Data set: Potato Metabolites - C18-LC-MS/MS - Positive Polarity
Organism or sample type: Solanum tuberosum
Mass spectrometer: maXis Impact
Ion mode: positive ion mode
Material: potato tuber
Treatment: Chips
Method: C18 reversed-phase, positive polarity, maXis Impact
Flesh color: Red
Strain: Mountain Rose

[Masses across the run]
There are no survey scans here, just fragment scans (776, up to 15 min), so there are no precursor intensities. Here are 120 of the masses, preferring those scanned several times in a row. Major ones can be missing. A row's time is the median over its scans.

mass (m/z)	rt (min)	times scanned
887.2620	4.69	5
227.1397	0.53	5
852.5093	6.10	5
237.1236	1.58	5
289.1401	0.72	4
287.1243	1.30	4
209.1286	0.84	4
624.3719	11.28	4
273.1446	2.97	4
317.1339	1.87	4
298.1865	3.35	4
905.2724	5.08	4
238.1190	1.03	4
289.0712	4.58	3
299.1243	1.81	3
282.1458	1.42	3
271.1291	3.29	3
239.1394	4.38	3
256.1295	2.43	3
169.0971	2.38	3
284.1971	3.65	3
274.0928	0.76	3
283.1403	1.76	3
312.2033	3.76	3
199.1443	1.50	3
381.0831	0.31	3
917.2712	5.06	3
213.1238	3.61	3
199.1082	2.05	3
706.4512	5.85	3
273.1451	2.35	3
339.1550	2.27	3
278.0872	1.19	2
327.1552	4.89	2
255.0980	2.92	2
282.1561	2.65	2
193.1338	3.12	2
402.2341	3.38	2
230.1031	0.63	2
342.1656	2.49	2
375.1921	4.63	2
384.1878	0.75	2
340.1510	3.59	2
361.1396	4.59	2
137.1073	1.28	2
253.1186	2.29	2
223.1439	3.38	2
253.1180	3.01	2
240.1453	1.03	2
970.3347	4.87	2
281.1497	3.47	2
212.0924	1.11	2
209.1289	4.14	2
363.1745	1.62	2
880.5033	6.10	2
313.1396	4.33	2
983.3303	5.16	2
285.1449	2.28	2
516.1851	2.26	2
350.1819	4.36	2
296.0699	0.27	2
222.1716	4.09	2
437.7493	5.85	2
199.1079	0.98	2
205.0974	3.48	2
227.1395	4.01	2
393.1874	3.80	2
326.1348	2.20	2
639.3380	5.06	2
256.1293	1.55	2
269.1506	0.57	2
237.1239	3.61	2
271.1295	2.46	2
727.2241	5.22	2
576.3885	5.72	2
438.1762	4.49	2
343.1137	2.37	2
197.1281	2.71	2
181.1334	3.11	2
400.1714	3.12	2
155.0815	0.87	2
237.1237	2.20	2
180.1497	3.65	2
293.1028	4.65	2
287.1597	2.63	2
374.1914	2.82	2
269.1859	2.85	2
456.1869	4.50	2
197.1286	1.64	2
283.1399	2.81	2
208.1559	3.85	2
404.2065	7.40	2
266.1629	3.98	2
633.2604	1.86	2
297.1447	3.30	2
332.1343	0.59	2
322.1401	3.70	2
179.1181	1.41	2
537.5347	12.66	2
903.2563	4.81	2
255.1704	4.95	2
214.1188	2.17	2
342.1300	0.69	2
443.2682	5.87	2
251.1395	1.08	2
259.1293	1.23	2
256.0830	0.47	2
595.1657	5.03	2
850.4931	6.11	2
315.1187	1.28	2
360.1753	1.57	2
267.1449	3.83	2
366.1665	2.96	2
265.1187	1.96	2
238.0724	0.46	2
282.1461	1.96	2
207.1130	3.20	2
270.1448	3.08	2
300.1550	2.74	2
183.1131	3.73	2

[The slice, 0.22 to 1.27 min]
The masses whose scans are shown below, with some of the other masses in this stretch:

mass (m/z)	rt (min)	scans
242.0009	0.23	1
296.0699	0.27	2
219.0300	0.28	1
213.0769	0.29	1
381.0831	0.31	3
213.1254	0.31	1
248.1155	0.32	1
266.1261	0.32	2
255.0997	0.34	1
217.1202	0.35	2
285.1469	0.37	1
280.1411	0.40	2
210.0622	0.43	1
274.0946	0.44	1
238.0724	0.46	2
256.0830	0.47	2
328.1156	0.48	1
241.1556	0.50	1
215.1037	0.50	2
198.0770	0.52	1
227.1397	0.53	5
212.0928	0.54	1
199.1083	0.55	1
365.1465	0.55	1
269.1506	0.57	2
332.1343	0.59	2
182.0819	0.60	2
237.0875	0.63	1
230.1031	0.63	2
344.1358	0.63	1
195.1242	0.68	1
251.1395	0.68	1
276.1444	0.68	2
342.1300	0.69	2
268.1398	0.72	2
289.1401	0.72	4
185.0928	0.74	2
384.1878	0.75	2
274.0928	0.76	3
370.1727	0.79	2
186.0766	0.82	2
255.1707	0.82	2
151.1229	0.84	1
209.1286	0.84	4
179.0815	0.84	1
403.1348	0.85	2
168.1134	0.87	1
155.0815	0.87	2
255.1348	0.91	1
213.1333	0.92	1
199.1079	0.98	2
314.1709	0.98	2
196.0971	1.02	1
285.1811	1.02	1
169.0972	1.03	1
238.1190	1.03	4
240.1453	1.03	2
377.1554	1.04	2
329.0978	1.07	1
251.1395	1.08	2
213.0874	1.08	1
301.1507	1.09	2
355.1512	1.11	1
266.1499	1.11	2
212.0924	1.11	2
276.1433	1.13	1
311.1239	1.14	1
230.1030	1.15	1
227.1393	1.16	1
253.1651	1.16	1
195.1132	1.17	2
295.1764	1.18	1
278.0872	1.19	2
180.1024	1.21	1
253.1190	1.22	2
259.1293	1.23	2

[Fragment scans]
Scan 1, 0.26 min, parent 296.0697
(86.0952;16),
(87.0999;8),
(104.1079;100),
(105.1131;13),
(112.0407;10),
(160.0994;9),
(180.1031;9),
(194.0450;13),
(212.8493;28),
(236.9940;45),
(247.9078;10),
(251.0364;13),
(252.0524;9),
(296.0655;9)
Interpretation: Small ions: 86.0952 C5H12N+.

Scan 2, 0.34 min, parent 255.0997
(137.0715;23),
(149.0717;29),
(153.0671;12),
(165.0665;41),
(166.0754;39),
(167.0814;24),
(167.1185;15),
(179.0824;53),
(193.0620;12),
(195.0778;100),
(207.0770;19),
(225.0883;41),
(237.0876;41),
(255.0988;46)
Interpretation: Composition C11H15N2O5+; not identified further.
Peaks:
  137.0715 C7H9N2O+
  149.0717 C8H9N2O+
  165.0665 C8H9N2O2+ (loss of C3H6O3)
  167.0814 C8H11N2O2+ (loss of C3H4O3)
  167.1185 C9H15N2O+ (loss of C2O4)
  179.0824 C9H11N2O2+ (loss of C2H4O3)
  193.0620 C9H9N2O3+ (loss of C2H6O2)
  207.0770 C10H11N2O3+ (loss of CH4O2)
  225.0883 C10H13N2O4+ (loss of CH2O)
  237.0876 C11H13N2O4+ (loss of H2O)
  255.0988 C11H15N2O5+ (precursor)

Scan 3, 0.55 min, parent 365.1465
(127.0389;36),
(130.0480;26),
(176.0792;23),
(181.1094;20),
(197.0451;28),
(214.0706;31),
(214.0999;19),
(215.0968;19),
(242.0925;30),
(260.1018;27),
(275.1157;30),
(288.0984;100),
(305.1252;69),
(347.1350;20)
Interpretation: Tentative composition C16H21N4O6+.
Peaks:
  127.0389 C6H7O3+
  214.0706 C9H12NO5+
  214.0999 C14H14O2+•
  215.0968 C4H15N4O6+
  242.0925 C13H12N3O2+
  260.1018 C13H14N3O3+
  288.0984 C14H14N3O4+ (loss of C2H7NO2)
  305.1252 C14H17N4O4+ (loss of C2H4O2)
  347.1350 C16H19N4O5+ (loss of H2O)
Possible structures for C16H20N4O6 [M+H]+ (probability):
  CC(=O)OCC1(CO)CCC(=O)N1c1ccc(C(=O)O)cc1NC(=N)N (in silico): 11%
  not listed: 89%

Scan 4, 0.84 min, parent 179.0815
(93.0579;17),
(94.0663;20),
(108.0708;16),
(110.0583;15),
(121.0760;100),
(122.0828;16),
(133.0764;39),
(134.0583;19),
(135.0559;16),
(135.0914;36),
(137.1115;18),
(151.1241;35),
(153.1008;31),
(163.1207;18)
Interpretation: Composition C9H11N2O2+; not identified further.

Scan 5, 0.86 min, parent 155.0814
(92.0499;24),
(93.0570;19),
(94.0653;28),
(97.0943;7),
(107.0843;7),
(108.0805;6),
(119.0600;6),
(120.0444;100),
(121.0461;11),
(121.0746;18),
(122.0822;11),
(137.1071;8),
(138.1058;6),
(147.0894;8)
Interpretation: Composition C7H11N2O2+; not identified further. A better scan would help confirm this.
Peaks:
  92.0499 C6H6N+ (loss of CH5NO2)
  93.0570 C6H7N+•
  94.0653 C6H8N+ (loss of CH3NO2)
  119.0600 C7H7N2+ (loss of 2 H2O)
  120.0444 C7H6NO+ (loss of H2O + NH3)

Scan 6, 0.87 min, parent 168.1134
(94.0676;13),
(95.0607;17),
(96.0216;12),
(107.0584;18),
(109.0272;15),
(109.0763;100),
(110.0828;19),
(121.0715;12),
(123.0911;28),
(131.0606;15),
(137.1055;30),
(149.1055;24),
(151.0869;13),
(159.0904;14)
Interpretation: Likely formula C8H13N3O ([M+H]+, ion C8H14N3O+).
Peaks:
  95.0607 C5H7N2+ (loss of C3H7NO)
  109.0763 C6H9N2+ (loss of C2H5NO)
  123.0911 C7H11N2+ (loss of CH3NO)
  151.0869 C8H11N2O+ (loss of NH3)

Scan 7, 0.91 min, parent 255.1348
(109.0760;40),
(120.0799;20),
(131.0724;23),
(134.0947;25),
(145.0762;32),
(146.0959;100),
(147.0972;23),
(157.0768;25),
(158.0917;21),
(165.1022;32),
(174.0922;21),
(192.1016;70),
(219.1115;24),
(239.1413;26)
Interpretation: Likely formula C12H18N2O4 ([M+H]+, ion C12H19N2O4+).
Peaks:
  109.0760 C6H9N2+
  120.0799 C8H10N+
  131.0724 C9H9N+•
  145.0762 C9H9N2+
  146.0959 C10H12N+
  157.0768 C10H9N2+
  165.1022 C9H13N2O+ (loss of C3H6O3)
  174.0922 C11H12NO+
  192.1016 C11H14NO2+ (loss of CH5NO2)
  219.1115 C12H15N2O2+ (loss of 2 H2O)

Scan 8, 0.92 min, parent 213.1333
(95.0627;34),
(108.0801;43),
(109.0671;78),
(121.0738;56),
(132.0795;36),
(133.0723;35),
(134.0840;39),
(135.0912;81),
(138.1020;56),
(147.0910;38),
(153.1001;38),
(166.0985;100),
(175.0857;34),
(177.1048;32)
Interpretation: Precursor loses C2H5NO2 to 138.1020.

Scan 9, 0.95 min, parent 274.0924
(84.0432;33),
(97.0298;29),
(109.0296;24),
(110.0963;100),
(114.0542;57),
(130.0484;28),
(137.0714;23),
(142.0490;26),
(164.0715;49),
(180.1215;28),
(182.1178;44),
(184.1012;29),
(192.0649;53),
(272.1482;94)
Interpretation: Tentative composition C11H16NO7+.

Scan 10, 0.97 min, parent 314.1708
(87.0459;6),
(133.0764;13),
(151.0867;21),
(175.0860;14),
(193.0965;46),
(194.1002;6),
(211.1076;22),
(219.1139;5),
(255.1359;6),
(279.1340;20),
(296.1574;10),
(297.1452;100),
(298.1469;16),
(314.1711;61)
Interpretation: Likely formula C14H20N2O5 ([M+NH4]+, ion C14H24N3O5+).
Peaks:
  133.0764 C8H9N2+
  151.0867 C8H11N2O+
  193.0965 C10H13N2O2+
  211.1076 C10H15N2O3+
  219.1139 C12H15N2O2+
  279.1340 C14H19N2O4+ (loss of H2O + NH3)
  297.1452 C14H21N2O5+ (loss of NH3)
  314.1711 C14H24N3O5+ (precursor)

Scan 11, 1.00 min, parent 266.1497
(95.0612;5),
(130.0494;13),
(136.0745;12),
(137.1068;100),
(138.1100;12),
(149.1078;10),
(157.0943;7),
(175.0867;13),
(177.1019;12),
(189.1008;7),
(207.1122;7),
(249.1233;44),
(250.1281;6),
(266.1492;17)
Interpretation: Likely formula C13H19N3O3 ([M+H]+, ion C13H20N3O3+).
Peaks:
  95.0612 C5H7N2+
  130.0494 C5H8NO3+
  136.0745 C8H10NO+
  137.1068 C8H13N2+
  149.1078 C9H13N2+
  175.0867 C10H11N2O+ (loss of C3H9NO2)
  177.1019 C10H13N2O+ (loss of C3H7NO2)
  189.1008 C11H13N2O+ (loss of C2H7NO2)
  207.1122 C11H15N2O2+ (loss of C2H5NO)
  249.1233 C13H17N2O3+ (loss of NH3)
  266.1492 C13H20N3O3+ (precursor)

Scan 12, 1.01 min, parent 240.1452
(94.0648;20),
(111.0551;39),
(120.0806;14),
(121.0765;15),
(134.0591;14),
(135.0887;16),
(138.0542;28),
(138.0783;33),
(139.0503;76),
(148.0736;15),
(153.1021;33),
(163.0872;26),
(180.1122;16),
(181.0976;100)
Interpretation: Tentative composition C10H18N5O2+. The call may need more than this one scan.
Peaks:
  94.0648 C6H8N+
  111.0551 C5H7N2O+
  120.0806 C8H10N+
  121.0765 C7H9N2+
  134.0591 C8H8NO+
  138.0542 C7H8NO2+
  138.0783 C5H8N5+
  139.0503 C6H7N2O2+
  148.0736 C7H8N4+•
  153.1021 C8H13N2O+ (loss of C2H5N3O)
  163.0872 C9H11N2O+ (loss of CH7N3O)
  180.1122 C9H14N3O+ (loss of CH4N2O)
  181.0976 C9H13N2O2+ (loss of CH5N3)

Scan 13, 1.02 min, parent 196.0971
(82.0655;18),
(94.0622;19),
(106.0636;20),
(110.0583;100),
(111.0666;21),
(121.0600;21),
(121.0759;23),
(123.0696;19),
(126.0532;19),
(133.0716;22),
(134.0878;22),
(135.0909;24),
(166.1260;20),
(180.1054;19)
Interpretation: Tentative composition C10H14NO3+. A better scan would help confirm this. Some main peaks are unassigned, so the spectrum may be mixed.

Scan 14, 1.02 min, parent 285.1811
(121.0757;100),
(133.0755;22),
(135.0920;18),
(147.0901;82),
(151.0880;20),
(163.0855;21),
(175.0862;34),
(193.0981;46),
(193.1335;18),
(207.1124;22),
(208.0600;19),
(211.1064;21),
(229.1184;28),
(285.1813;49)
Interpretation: Tentative composition C14H25N2O4+.
Peaks:
  121.0757 C7H9N2+
  133.0755 C8H9N2+
  193.1335 C11H17N2O+ (loss of C3H8O3)
  207.1124 C11H15N2O2+
  211.1064 C10H15N2O3+ (loss of C4H10O)
  229.1184 C10H17N2O4+ (loss of C4H8)
  285.1813 C14H25N2O4+ (precursor)

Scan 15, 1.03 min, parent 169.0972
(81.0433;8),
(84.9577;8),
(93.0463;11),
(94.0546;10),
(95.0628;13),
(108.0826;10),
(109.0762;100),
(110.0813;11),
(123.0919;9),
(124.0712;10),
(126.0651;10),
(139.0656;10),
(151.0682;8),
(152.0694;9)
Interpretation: Likely formula C8H12N2O2 ([M+H]+, ion C8H13N2O2+).
Peaks:
  109.0762 C6H9N2+ (loss of C2H4O2)
  123.0919 C7H11N2+ (loss of CH2O2)
  152.0694 C8H10NO2+ (loss of NH3)

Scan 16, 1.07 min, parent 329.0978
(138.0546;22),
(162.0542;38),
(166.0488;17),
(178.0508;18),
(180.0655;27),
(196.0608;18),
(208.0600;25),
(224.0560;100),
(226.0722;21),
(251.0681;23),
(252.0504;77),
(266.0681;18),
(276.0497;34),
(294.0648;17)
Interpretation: Likely formula C13H16N2O8 ([M+H]+, ion C13H17N2O8+).
Peaks:
  138.0546 C7H8NO2+
  162.0542 C9H8NO2+
  166.0488 C8H8NO3+
  178.0508 C9H8NO3+
  180.0655 C9H10NO3+
  196.0608 C9H10NO4+
  208.0600 C10H10NO4+
  224.0560 C10H10NO5+
  226.0722 C10H12NO5+
  252.0504 C11H10NO6+ (loss of C2H7NO2)
  276.0497 C13H10NO6+ (loss of 2 H2O + NH3)

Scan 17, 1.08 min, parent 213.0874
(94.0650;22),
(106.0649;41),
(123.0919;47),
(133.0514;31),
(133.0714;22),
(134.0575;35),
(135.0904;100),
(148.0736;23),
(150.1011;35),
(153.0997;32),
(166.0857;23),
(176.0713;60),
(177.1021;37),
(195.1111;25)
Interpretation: Tentative composition C9H13N2O4+.

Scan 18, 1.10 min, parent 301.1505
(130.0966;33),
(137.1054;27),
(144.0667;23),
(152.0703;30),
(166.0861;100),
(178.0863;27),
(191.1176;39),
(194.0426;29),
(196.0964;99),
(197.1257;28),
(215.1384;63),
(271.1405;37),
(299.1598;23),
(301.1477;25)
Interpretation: Formula candidates: C12H21N4O5+ 0.14. Precursor loses CH2O to 271.1405. Small ions: 130.0966 C5H12N3O+.

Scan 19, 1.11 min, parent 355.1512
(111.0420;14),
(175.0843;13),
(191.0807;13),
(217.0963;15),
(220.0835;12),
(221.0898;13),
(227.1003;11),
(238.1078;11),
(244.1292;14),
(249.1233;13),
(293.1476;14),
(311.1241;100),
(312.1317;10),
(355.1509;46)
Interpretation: Formula candidates: C16H23N2O7+ 0.21.

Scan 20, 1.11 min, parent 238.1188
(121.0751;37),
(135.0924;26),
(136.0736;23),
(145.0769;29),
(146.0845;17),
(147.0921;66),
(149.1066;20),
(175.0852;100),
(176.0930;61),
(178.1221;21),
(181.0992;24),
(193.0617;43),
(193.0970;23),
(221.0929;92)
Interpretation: Tentative composition C11H16N3O3+.
Peaks:
  121.0751 C7H9N2+
  145.0769 C9H9N2+ (loss of C2H7NO3)
  146.0845 C9H10N2+•
  149.1066 C9H13N2+ (loss of C2H3NO3)
  175.0852 C10H11N2O+ (loss of CH5NO2)
  176.0930 C10H12N2O+•
  193.0617 C9H9N2O3+ (loss of C2H7N)
  193.0970 C10H13N2O2+ (loss of CH3NO)
  221.0929 C11H13N2O3+ (loss of NH3)

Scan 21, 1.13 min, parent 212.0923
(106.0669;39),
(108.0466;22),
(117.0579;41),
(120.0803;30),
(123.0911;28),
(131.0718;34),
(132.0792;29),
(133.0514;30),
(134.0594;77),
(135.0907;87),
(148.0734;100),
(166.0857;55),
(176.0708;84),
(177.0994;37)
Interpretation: Composition C10H14NO4+; not identified further. A better scan would help confirm this.

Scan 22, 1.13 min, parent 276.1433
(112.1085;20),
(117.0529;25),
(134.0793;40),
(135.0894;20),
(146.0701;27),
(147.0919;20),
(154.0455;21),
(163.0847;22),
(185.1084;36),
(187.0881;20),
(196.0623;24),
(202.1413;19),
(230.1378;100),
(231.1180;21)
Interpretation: Precursor loses CH2O2 to 230.1378.

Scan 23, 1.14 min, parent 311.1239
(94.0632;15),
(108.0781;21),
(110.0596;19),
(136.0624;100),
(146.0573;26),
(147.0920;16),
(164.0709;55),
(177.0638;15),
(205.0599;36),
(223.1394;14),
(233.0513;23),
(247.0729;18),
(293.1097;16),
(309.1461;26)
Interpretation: Likely Glutamyltyrosine, NC(CCC(=O)NC(Cc1ccc(O)cc1)C(=O)O)C(=O)O (C14H18N2O6, [M+H]+). Class: Carboxylic acids and derivatives. A better scan would help confirm this.
Peaks:
  110.0596 C6H8NO+
  136.0624 C7H8N2O+•
  164.0709 C9H10NO2+
  205.0599 C10H9N2O3+
  247.0729 C12H11N2O4+
Possible structures for C14H18N2O6 [M+H]+ (probability):
  Glutamyltyrosine, NC(CCC(=O)NC(Cc1ccc(O)cc1)C(=O)O)C(=O)O: 82%
  not listed: 18%

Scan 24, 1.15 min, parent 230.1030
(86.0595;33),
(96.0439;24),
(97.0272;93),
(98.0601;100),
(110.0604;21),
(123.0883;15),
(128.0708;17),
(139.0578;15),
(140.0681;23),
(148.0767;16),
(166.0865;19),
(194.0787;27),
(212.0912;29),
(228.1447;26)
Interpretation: Tentative composition C10H16NO5+.
Peaks:
  86.0595 C4H8NO+
  96.0439 C5H6NO+
  97.0272 C5H5O2+
  98.0601 C5H8NO+
  110.0604 C6H8NO+
  128.0708 C6H10NO2+
  148.0767 C9H10NO+
  166.0865 C9H12NO2+ (loss of CH2O2 + H2O)
  212.0912 C10H14NO4+ (loss of H2O)
Possible structures for C10H15NO5 [M+H]+ (probability):
  O=C1CC2C(O1)C(O)C(O)C1CC(O)CN12: 7%
  2-(hydroxymethyl)-6-(1H-pyrrol-2-yl)oxane-3,4,5-triol, OCC1OC(c2ccc[nH]2)C(O)C(O)C1O: 3%
  not listed: 90%

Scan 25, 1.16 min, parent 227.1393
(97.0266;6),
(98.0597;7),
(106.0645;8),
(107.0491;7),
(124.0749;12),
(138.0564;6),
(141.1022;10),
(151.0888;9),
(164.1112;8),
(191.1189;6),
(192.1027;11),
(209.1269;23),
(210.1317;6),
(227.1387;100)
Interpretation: Tentative composition C11H19N2O3+.
Peaks:
  98.0597 C5H8NO+
  106.0645 C7H8N+
  107.0491 C7H7O+
  124.0749 C7H10NO+
  141.1022 C7H13N2O+ (loss of C4H6O2)
  191.1189 C11H15N2O+ (loss of 2 H2O)
  192.1027 C11H14NO2+ (loss of H2O + NH3)
  209.1269 C11H17N2O2+ (loss of H2O)
  227.1387 C11H19N2O3+ (precursor)

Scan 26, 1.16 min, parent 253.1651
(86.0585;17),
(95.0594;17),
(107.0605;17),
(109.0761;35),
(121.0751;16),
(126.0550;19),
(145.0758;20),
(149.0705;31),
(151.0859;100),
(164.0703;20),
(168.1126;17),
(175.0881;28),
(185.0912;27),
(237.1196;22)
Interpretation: Formula candidates: C12H21N4O2+ 0.08. Small ions: 109.0761 C6H9N2+.

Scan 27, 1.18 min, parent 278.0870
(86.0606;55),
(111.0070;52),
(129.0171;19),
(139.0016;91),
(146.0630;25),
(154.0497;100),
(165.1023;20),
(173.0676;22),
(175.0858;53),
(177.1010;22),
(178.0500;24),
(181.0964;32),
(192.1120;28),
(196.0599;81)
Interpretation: Tentative composition C10H16NO8+. Another ion of the same compound would help confirm this.
Peaks:
  86.0606 C4H8NO+
  111.0070 C5H3O3+
  129.0171 C5H5O4+
  154.0497 C7H8NO3+
  178.0500 C9H8NO3+
  196.0599 C9H10NO4+

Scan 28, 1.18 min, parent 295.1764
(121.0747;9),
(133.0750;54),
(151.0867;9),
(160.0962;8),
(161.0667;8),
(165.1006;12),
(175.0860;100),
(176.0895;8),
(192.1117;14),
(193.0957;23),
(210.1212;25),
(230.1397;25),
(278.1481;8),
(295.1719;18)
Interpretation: Tentative composition C14H23N4O3+.
Peaks:
  133.0750 C8H9N2+
  151.0867 C8H11N2O+
  160.0962 C7H14NO3+
  161.0667 C4H9N4O3+
  175.0860 C10H11N2O+
  192.1117 C10H14N3O+
  193.0957 C10H13N2O2+
  278.1481 C14H20N3O3+ (loss of NH3)

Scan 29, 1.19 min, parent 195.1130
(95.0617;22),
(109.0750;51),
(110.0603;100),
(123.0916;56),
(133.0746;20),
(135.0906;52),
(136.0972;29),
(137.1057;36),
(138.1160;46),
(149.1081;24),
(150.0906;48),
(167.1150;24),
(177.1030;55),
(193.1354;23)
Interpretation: Likely formula C10H14N2O2 ([M+H]+, ion C10H15N2O2+).
Peaks:
  109.0750 C6H9N2+ (loss of C4H6O2)
  110.0603 C6H8NO+ (loss of C4H7NO)
  123.0916 C7H11N2+ (loss of C3H4O2)
  149.1081 C9H13N2+ (loss of CH2O2)
  150.0906 C9H12NO+ (loss of CH3NO)
  177.1030 C10H13N2O+ (loss of H2O)

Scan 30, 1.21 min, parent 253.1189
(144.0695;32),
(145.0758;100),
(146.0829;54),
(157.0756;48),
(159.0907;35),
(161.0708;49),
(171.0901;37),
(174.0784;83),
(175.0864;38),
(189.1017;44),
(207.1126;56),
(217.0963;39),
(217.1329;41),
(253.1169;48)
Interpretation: Tentative composition C12H17N2O4+. Another ion of the same compound would help confirm this.
Peaks:
  145.0758 C9H9N2+
  146.0829 C9H10N2+•
  157.0756 C10H9N2+
  159.0907 C10H11N2+ (loss of C2H6O4)
  161.0708 C9H9N2O+ (loss of C3H8O3)
  174.0784 C10H10N2O+•
  175.0864 C10H11N2O+ (loss of C2H6O3)
  189.1017 C11H13N2O+ (loss of CH2O2 + H2O)
  207.1126 C11H15N2O2+ (loss of CH2O2)
  217.0963 C12H13N2O2+ (loss of 2 H2O)
  253.1169 C12H17N2O4+ (precursor)

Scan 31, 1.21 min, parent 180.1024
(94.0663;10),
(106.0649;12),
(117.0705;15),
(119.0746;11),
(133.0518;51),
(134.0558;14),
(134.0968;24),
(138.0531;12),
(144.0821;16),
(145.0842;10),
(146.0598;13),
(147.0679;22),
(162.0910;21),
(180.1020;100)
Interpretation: Likely formula C10H13NO2 ([M+H]+, ion C10H14NO2+).
Peaks:
  106.0649 C7H8N+ (loss of C3H6O2)
  117.0705 C9H9+ (loss of CH5NO2)
  133.0518 C8H7NO+•
  134.0968 C9H12N+ (loss of CH2O2)
  146.0598 C9H8NO+
  147.0679 C9H9NO+•
  162.0910 C10H12NO+ (loss of H2O)
  180.1020 C10H14NO2+ (precursor)

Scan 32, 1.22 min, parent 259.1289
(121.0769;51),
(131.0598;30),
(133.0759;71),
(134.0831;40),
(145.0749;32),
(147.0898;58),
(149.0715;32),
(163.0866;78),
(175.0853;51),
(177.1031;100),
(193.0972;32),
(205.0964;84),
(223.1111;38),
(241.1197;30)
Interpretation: Likely formula C11H18N2O5 ([M+H]+, ion C11H19N2O5+). Class: Diazines.
Peaks:
  121.0769 C7H9N2+
  131.0598 C8H7N2+
  133.0759 C8H9N2+
  134.0831 C8H10N2+•
  145.0749 C9H9N2+
  149.0715 C8H9N2O+
  163.0866 C9H11N2O+
  175.0853 C10H11N2O+
  177.1031 C10H13N2O+
  193.0972 C10H13N2O2+
  205.0964 C11H13N2O2+ (loss of 3 H2O)
  241.1197 C11H17N2O4+ (loss of H2O)
Possible structures for C11H18N2O5 [M+H]+ (probability):
  4-[5-(2,3-dihydroxypropyl)pyrazin-2-yl]butane-1,2,3-triol, OCC(O)Cc1cnc(CC(O)C(O)CO)cn1: 19%
  4-[6-(2,3-dihydroxypropyl)pyrazin-2-yl]butane-1,2,3-triol, OCC(O)Cc1cncc(CC(O)C(O)CO)n1: 19%
  not listed: 62%

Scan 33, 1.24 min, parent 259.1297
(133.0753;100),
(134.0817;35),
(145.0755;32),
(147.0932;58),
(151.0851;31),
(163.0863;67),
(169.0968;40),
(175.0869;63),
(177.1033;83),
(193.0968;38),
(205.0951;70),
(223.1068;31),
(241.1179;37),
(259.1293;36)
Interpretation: Likely formula C11H18N2O5 ([M+H]+, ion C11H19N2O5+).
Peaks:
  133.0753 C8H9N2+
  134.0817 C5H12NO3+
  145.0755 C9H9N2+
  163.0863 C9H11N2O+
  169.0968 C8H13N2O2+ (loss of C3H6O3)
  175.0869 C10H11N2O+
  177.1033 C10H13N2O+
  193.0968 C10H13N2O2+
  223.1068 C11H15N2O3+ (loss of 2 H2O)
  241.1179 C11H17N2O4+ (loss of H2O)
  259.1293 C11H19N2O5+ (precursor)
Possible structures for C11H18N2O5 [M+H]+ (probability):
  4-[5-(2,3-dihydroxypropyl)pyrazin-2-yl]butane-1,2,3-triol, OCC(O)Cc1cnc(CC(O)C(O)CO)cn1: 19%
  4-[6-(2,3-dihydroxypropyl)pyrazin-2-yl]butane-1,2,3-triol, OCC(O)Cc1cncc(CC(O)C(O)CO)n1: 19%
  not listed: 62%

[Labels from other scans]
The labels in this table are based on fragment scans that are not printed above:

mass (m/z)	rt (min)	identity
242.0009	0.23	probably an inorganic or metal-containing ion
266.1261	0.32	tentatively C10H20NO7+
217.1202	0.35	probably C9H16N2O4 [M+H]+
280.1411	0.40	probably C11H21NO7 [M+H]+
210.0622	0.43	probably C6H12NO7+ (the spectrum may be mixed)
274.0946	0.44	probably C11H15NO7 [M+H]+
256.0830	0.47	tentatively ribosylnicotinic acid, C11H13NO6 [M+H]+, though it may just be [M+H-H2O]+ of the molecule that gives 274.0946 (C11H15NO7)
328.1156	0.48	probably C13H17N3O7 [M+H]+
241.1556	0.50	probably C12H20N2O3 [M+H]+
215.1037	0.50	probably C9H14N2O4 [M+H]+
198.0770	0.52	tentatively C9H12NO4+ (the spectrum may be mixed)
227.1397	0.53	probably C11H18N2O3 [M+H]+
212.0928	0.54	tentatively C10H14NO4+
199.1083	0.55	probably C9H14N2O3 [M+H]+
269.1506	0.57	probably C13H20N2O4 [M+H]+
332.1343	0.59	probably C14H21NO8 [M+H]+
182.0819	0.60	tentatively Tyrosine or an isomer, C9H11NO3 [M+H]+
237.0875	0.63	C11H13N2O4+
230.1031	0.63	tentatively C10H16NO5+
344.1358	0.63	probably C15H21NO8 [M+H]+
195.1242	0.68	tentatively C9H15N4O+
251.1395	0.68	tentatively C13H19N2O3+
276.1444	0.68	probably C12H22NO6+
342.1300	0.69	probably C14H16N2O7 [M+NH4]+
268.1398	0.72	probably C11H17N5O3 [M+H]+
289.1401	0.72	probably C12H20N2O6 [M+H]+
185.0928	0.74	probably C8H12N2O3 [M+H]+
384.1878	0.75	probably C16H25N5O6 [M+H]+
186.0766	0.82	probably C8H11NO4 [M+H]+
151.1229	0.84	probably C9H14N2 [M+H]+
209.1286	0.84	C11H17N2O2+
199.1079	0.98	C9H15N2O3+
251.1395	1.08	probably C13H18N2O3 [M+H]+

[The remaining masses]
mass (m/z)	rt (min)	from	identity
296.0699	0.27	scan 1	unknown
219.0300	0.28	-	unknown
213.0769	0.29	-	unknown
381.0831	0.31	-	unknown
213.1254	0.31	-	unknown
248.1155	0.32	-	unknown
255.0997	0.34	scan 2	C11H15N2O5+
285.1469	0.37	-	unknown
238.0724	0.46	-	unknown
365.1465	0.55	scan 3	tentatively C16H21N4O6+
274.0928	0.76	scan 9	tentatively C11H16NO7+
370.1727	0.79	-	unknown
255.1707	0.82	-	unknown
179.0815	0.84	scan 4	probably C9H11N2O2+
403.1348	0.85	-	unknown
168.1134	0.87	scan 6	probably C8H13N3O [M+H]+
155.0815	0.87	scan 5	probably C7H11N2O2+
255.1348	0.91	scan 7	probably C12H18N2O4 [M+H]+
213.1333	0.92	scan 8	unknown
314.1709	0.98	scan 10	probably C14H20N2O5 [M+NH4]+
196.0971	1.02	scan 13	tentatively C10H14NO3+ (the spectrum may be mixed)
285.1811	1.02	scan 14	tentatively C14H25N2O4+
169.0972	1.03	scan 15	probably C8H12N2O2 [M+H]+
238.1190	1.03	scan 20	tentatively C11H16N3O3+
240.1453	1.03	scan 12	tentatively C10H18N5O2+
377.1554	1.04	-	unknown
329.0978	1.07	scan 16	probably C13H16N2O8 [M+H]+
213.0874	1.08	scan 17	tentatively C9H13N2O4+
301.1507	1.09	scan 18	unknown
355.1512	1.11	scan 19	unknown
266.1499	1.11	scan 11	probably C13H19N3O3 [M+H]+
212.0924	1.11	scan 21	probably C10H14NO4+
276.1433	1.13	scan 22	unknown
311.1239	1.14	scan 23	likely Glutamyltyrosine, C14H18N2O6 [M+H]+
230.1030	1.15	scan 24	tentatively C10H16NO5+
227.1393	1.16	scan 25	tentatively C11H19N2O3+
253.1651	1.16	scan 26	unknown
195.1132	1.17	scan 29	probably C10H14N2O2 [M+H]+
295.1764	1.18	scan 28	tentatively C14H23N4O3+
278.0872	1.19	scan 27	tentatively C10H16NO8+
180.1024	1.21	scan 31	probably C10H13NO2 [M+H]+
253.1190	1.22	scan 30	tentatively C12H17N2O4+
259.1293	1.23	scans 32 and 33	probably C11H18N2O5 [M+H]+